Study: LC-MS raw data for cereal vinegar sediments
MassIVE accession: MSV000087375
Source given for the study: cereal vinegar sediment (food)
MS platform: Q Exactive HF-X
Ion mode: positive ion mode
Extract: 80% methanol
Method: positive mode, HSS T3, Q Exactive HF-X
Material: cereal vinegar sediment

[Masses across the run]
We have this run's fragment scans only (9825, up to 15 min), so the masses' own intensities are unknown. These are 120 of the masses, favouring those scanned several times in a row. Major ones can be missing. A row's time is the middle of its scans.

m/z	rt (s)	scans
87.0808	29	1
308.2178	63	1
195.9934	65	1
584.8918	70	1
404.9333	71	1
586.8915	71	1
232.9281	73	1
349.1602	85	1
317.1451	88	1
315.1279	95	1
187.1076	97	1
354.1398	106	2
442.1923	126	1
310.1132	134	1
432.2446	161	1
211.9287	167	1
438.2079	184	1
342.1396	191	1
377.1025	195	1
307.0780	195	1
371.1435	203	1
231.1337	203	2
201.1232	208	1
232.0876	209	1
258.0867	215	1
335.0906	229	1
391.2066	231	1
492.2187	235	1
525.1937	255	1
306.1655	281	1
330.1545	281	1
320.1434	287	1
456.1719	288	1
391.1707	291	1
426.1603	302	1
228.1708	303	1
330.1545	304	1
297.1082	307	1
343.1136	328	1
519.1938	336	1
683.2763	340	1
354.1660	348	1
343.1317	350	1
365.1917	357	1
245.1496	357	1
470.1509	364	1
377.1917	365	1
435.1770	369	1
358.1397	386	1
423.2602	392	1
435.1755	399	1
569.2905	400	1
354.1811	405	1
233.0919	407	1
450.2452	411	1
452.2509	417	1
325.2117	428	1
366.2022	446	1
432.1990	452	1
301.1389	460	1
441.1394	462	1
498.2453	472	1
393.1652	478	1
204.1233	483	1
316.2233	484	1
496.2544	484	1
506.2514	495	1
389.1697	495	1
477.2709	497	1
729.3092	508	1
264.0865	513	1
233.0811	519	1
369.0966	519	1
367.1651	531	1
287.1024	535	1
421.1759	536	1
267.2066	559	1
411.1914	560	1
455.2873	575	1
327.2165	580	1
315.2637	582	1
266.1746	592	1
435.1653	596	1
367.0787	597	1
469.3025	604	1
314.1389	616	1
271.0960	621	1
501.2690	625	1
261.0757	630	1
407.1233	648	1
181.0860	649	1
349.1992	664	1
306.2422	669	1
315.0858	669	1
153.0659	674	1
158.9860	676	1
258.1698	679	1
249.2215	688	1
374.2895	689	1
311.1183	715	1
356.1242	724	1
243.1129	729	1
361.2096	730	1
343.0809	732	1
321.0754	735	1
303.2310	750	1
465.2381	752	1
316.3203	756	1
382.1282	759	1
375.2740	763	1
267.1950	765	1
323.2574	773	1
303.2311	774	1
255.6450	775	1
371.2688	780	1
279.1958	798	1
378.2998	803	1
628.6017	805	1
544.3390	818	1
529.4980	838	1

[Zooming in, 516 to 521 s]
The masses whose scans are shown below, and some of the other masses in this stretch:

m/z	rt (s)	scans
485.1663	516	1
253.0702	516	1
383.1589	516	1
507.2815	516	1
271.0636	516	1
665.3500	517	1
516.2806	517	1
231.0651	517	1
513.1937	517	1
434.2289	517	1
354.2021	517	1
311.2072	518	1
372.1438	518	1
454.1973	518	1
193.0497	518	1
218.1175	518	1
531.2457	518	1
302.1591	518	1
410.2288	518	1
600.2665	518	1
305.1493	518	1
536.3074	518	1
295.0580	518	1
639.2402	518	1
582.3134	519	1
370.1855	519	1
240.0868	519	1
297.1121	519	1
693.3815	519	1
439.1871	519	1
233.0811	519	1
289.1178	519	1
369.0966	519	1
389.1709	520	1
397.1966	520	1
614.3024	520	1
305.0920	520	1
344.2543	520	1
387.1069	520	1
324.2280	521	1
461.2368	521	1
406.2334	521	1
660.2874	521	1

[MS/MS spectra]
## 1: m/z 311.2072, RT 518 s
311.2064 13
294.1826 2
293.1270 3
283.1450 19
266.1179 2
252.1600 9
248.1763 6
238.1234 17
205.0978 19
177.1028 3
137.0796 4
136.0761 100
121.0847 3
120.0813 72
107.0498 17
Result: Formula candidates: C15H27N4O3+ 0.72. If right, neutral C15H26N4O3, [M+H]+. Under C15H27N4O3+: assigned ions: 252.1600 C14H22NO3+, 248.1763 C14H22N3O+, 136.0761 C8H10NO+, 120.0813 C8H10N+, 107.0498 C7H7O+. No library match.

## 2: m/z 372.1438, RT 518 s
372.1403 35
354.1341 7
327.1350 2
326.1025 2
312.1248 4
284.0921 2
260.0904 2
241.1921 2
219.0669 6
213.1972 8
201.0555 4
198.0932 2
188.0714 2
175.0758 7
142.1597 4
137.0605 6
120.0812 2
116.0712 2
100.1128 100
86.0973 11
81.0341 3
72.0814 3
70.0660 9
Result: C20H22NO6+; most likely C20H21NO6 as [M+H]+. No structure assigned.
Annotated peaks:
  70.0660: C4H8N+
  86.0973: C5H12N+
  100.1128: C6H14N+
  137.0605: C8H9O2+
  175.0758: C11H11O2+
  201.0555: C12H9O3+
  219.0669: C12H11O4+
  354.1341: C20H20NO5+

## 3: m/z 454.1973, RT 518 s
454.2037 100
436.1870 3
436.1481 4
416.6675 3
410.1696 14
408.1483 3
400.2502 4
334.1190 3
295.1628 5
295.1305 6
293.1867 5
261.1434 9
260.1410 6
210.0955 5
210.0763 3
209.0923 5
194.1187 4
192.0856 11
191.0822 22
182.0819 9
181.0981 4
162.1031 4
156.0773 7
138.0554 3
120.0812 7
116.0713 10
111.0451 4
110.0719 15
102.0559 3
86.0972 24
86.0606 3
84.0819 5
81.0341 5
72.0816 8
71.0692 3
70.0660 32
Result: Fragments with one fitting formula: 162.1031 C9H12N3+, 156.0773 C6H10N3O2+, 138.0554 C7H8NO2+, 120.0812 C8H10N+, 116.0713 C5H10NO2+, 111.0451 C6H7O2+, 110.0719 C5H8N3+, 102.0559 C4H8NO2+, 86.0972 C5H12N+, 86.0606 C4H8NO+, 81.0341 C5H5O+, 72.0816 C4H10N+, 70.0660 C4H8N+. Commonly read as 120.0812 (phenylalanine immonium), 110.0719 (histidine immonium), 86.0972 (leucine or isoleucine immonium), though other structures fit. Formula candidates: C16H32N5O8S+ 0.13. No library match.

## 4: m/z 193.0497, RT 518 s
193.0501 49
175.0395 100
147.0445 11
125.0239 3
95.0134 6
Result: C10H9O4+; most likely C10H8O4 as [M+H]+. No structure assigned.
Annotated peaks:
  95.0134: C5H3O2+
  147.0445: C9H7O2+
  175.0395: C10H7O3+
  193.0501: precursor
Ranked candidates for C10H8O4 [M+H]+:
  21% furan-2-yl-[5-(hydroxymethyl)furan-2-yl]methanone, O=C(c1ccco1)c1ccc(CO)o1
  7% Furoin, O=C(c1ccco1)C(O)c1ccco1
  72% other

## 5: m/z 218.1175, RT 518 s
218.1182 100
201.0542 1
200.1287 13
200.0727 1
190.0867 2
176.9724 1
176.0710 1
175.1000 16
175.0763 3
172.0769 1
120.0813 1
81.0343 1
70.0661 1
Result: Composition C13H16NO2+; not identified further.
Annotated peaks:
  70.0661: C4H8N+
  81.0343: C5H5O+
  172.0769: C11H10NO+
  175.0763: C11H11O2+
  175.1000: C11H13NO+•
  176.0710: C10H10NO2+
  190.0867: C11H12NO2+
  218.1182: precursor

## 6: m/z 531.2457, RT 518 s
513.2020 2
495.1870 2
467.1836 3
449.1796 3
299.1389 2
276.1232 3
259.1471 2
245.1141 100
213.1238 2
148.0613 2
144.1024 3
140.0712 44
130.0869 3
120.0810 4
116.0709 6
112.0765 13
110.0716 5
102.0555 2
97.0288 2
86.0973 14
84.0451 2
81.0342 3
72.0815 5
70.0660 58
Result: Fragments with one fitting formula: 140.0712 C7H10NO2+, 116.0709 C5H10NO2+, 112.0765 C6H10NO+, 86.0973 C5H12N+, 72.0815 C4H10N+, 70.0660 C4H8N+. Commonly read as 70.0660 (proline immonium), though other structures fit. No formula scored well. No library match.

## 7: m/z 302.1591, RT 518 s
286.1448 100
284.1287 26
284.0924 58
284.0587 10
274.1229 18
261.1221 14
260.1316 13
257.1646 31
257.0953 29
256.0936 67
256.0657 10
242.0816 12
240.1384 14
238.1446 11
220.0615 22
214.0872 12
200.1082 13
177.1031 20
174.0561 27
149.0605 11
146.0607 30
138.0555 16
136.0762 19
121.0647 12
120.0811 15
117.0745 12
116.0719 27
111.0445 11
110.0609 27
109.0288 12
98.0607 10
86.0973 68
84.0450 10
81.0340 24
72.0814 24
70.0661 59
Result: Ion formula probably C14H24NO6+. This scan alone may not settle the call.

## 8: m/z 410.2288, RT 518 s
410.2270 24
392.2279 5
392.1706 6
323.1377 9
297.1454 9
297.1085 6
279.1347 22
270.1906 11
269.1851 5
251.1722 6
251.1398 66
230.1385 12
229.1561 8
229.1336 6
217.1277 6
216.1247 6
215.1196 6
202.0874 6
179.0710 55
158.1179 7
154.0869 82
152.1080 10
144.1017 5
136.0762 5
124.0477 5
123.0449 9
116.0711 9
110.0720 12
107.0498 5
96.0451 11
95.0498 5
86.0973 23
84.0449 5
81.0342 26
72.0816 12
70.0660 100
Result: C20H32N3O6+; most likely C20H31N3O6 as [M+H]+. No structure assigned.
Annotated peaks:
  70.0660: C4H8N+
  72.0816: C4H10N+
  81.0342: C5H5O+
  84.0449: C4H6NO+
  86.0973: C5H12N+
  95.0498: C6H7O+
  96.0451: C5H6NO+
  107.0498: C7H7O+
  110.0720: C5H8N3+
  116.0711: C5H10NO2+
  123.0449: C7H7O2+
  136.0762: C8H10NO+
  144.1017: C7H14NO2+
  152.1080: C9H14NO+
  154.0869: C8H12NO2+
  158.1179: C8H16NO2+
  179.0710: C10H11O3+
  202.0874: C12H12NO2+
  215.1196: C13H15N2O+
  216.1247: C10H18NO4+
  229.1336: C14H17N2O+
  229.1561: C11H21N2O3+
  251.1398: C13H19N2O3+
  279.1347: C14H19N2O4+
  297.1085: C13H17N2O6+
  297.1454: C14H21N2O5+
  410.2270: precursor

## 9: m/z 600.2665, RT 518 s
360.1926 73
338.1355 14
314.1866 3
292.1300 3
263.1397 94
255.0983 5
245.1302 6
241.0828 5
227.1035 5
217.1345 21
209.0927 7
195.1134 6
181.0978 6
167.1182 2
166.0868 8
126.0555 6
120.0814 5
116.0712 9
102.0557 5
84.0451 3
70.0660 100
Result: Fragments with one fitting formula: 126.0555 C6H8NO2+, 120.0814 C8H10N+, 116.0712 C5H10NO2+, 70.0660 C4H8N+. Commonly read as 70.0660 (proline immonium), though other structures fit. No formula scored well. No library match.

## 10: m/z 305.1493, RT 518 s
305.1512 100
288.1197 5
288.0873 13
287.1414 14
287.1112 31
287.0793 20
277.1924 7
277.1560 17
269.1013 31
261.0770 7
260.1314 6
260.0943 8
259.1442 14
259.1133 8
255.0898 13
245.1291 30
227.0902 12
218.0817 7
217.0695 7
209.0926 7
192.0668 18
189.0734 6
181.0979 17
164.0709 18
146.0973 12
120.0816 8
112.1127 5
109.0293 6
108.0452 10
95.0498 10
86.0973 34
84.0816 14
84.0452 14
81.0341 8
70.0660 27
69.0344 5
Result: Ion formula probably C16H21N2O4+.
Annotated peaks:
  69.0344: C4H5O+
  70.0660: C4H8N+
  81.0341: C5H5O+
  84.0452: C4H6NO+
  84.0816: C5H10N+
  86.0973: C5H12N+
  95.0498: C6H7O+
  108.0452: C6H6NO+
  109.0293: C6H5O2+
  112.1127: C7H14N+
  120.0816: C8H10N+
  146.0973: C10H12N+
  164.0709: C9H10NO2+
  181.0979: C9H13N2O2+
  192.0668: C10H10NO3+
  209.0926: C10H13N2O3+
  218.0817: C12H12NO3+
  245.1291: C14H17N2O2+
  255.0898: C15H13NO3+•
  277.1560: C15H21N2O3+
  287.1414: C16H19N2O3+
  305.1512: precursor

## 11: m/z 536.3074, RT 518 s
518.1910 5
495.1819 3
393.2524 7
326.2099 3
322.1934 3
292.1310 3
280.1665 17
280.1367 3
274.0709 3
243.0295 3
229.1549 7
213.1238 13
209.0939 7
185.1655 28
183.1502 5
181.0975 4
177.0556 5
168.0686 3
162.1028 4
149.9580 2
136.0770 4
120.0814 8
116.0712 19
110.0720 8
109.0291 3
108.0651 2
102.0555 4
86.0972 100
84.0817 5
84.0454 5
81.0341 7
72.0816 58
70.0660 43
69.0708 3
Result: Ion formula probably C26H42N5O7+. The call may need more than this one scan.
Annotated peaks:
  70.0660: C4H8N+
  72.0816: C4H10N+
  81.0341: C5H5O+
  84.0454: C4H6NO+
  84.0817: C5H10N+
  86.0972: C5H12N+
  110.0720: C5H8N3+
  116.0712: C5H10NO2+
  120.0814: C8H10N+
  162.1028: C9H12N3+
  177.0556: C10H9O3+
  183.1502: C10H19N2O+
  185.1655: C10H21N2O+
  209.0939: C10H13N2O3+
  213.1238: C10H17N2O3+
  229.1549: C11H21N2O3+
  280.1665: C14H22N3O3+
  393.2524: C20H33N4O4+
Ranked candidates for C26H41N5O7 [M+H]+:
  11% CCC(C)C(N)C(=O)NC(CCC(=O)O)C(=O)NC(CCCCN)C(=O)NC(Cc1ccccc1)C(=O)O (in silico)
  89% other

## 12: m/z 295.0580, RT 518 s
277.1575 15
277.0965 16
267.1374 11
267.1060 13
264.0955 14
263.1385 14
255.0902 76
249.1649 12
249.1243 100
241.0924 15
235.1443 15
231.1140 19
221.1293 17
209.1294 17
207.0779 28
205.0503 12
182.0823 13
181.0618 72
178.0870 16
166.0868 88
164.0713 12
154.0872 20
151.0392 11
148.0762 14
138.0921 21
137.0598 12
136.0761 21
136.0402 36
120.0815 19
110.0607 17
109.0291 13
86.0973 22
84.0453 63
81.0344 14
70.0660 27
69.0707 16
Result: Fragments with one fitting formula: 136.0761 C8H10NO+, 120.0815 C8H10N+, 110.0607 C6H8NO+, 109.0291 C6H5O2+, 86.0973 C5H12N+, 84.0453 C4H6NO+, 81.0344 C5H5O+, 70.0660 C4H8N+, 69.0707 C5H9+. Commonly read as 136.0761 (tyrosine immonium), 120.0815 (phenylalanine immonium), 86.0973 (leucine or isoleucine immonium), though other structures fit. No formula scored well. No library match.

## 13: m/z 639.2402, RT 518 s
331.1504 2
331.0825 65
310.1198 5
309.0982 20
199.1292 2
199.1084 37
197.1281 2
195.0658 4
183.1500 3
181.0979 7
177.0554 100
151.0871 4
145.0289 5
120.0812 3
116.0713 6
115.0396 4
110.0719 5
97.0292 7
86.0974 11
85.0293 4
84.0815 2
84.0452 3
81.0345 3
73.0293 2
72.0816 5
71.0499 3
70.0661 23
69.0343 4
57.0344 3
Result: Fragments with one fitting formula: 116.0713 C5H10NO2+, 110.0719 C5H8N3+, 97.0292 C5H5O2+, 86.0974 C5H12N+, 70.0661 C4H8N+. Commonly read as 70.0661 (proline immonium), though other structures fit. Formula candidates: C29H39N2O14+ 0.18. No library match.

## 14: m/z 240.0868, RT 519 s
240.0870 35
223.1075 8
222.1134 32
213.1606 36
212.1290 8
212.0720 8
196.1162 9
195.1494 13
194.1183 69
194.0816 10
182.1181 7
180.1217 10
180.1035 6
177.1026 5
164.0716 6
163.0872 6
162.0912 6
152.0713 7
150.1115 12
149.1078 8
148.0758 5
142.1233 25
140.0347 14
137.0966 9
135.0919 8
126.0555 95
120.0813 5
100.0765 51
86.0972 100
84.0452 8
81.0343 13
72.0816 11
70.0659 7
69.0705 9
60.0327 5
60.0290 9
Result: Ion formula probably C11H14NO5+.

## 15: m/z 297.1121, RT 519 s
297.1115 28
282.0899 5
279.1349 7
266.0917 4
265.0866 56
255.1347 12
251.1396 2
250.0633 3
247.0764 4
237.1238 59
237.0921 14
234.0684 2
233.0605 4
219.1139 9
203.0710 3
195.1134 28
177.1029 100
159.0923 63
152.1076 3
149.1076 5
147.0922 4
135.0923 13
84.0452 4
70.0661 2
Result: Precursor loses CH4O to 265.0866, C2H4O2 to 237.0921. Fragments with one fitting formula: 159.0923 C10H11N2+, 149.1076 C9H13N2+, 135.0923 C8H11N2+. Commonly read as 159.0923 (tryptophan immonium), though other structures fit. No formula scored well. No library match.

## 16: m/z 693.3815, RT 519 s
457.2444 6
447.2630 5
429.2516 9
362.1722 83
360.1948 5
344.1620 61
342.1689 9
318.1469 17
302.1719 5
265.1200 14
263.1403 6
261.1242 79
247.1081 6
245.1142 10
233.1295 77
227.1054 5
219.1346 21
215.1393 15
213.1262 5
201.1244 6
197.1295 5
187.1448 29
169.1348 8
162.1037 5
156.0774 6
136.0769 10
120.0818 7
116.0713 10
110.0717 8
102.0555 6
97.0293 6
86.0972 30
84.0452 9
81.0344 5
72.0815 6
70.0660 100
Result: C33H53N6O10+; most likely C33H52N6O10 as [M+H]+. No structure assigned.
Annotated peaks:
  70.0660: C4H8N+
  72.0815: C4H10N+
  81.0344: C5H5O+
  84.0452: C4H6NO+
  86.0972: C5H12N+
  97.0293: C5H5O2+
  102.0555: C4H8NO2+
  110.0717: C5H8N3+
  116.0713: C5H10NO2+
  120.0818: C8H10N+
  136.0769: C8H10NO+
  156.0774: C6H10N3O2+
  162.1037: C9H12N3+
  169.1348: C9H17N2O+
  187.1448: C9H19N2O2+
  197.1295: C10H17N2O2+
  201.1244: C9H17N2O3+
  215.1393: C10H19N2O3+
  219.1346: C9H19N2O4+
  227.1054: C11H11N6+
  233.1295: C13H17N2O2+
  245.1142: C10H17N2O5+
  247.1081: C13H15N2O3+
  261.1242: C14H17N2O3+
  263.1403: C14H19N2O3+
  302.1719: C13H24N3O5+
  318.1469: C16H20N3O4+
  344.1620: C18H22N3O4+
  362.1722: C18H24N3O5+
  447.2630: C23H35N4O5+

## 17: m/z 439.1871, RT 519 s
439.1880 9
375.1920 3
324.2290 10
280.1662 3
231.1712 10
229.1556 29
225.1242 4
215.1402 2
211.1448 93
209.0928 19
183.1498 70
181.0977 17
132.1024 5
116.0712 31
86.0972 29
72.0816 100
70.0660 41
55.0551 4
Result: Fragments with one fitting formula: 132.1024 C6H14NO2+, 116.0712 C5H10NO2+, 86.0972 C5H12N+, 72.0816 C4H10N+, 70.0660 C4H8N+. Commonly read as 86.0972 (leucine or isoleucine immonium), 70.0660 (proline immonium), though other structures fit. Formula candidates: C24H27N2O6+ 0.23. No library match.

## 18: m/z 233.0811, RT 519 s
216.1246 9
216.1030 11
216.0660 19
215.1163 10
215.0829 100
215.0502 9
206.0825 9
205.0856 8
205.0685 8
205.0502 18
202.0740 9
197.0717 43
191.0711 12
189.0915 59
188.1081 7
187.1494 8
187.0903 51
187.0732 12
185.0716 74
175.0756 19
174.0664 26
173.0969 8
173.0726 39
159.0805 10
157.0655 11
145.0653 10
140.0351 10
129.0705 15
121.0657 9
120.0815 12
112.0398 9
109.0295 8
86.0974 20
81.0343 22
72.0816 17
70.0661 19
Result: Precursor loses C2H4 to 205.0502, C2H2O to 191.0711, CO2 to 189.0915. Fragments with one fitting formula: 174.0664 C9H8N3O+, 129.0705 C10H9+, 121.0657 C8H9O+, 112.0398 C5H6NO2+, 109.0295 C6H5O2+, 86.0974 C5H12N+, 81.0343 C5H5O+, 72.0816 C4H10N+, 70.0661 C4H8N+. Commonly read as 86.0974 (leucine or isoleucine immonium), 70.0661 (proline immonium), though other structures fit. No formula scored well. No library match.

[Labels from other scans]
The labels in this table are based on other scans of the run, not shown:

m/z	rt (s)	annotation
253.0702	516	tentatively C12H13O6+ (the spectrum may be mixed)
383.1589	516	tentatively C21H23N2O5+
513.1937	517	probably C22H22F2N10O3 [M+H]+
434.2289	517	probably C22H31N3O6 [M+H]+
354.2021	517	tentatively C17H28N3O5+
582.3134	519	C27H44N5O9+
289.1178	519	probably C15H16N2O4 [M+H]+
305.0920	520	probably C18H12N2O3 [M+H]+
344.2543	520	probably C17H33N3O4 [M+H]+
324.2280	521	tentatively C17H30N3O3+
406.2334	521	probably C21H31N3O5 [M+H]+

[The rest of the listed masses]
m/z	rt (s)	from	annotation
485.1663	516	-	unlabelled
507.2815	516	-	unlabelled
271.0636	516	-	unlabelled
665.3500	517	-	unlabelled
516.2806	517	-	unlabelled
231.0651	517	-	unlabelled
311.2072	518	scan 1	unlabelled
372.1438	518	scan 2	probably C20H21NO6 [M+H]+
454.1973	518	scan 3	unlabelled
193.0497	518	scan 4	probably C10H8O4 [M+H]+
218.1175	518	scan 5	C13H16NO2+
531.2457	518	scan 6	unlabelled
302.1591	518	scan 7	tentatively C14H24NO6+
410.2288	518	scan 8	probably C20H31N3O6 [M+H]+
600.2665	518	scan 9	unlabelled
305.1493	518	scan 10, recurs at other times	tentatively C16H21N2O4+ (perhaps background, or a peak's tail)
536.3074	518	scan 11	tentatively C26H42N5O7+
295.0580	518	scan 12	unlabelled
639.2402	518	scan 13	unlabelled
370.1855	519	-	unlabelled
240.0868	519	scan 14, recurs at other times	tentatively C11H14NO5+ (perhaps background, or a peak's tail)
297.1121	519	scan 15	unlabelled
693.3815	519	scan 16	probably C33H52N6O10 [M+H]+
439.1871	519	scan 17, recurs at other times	unlabelled (perhaps background, or a peak's tail)
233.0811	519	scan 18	unlabelled
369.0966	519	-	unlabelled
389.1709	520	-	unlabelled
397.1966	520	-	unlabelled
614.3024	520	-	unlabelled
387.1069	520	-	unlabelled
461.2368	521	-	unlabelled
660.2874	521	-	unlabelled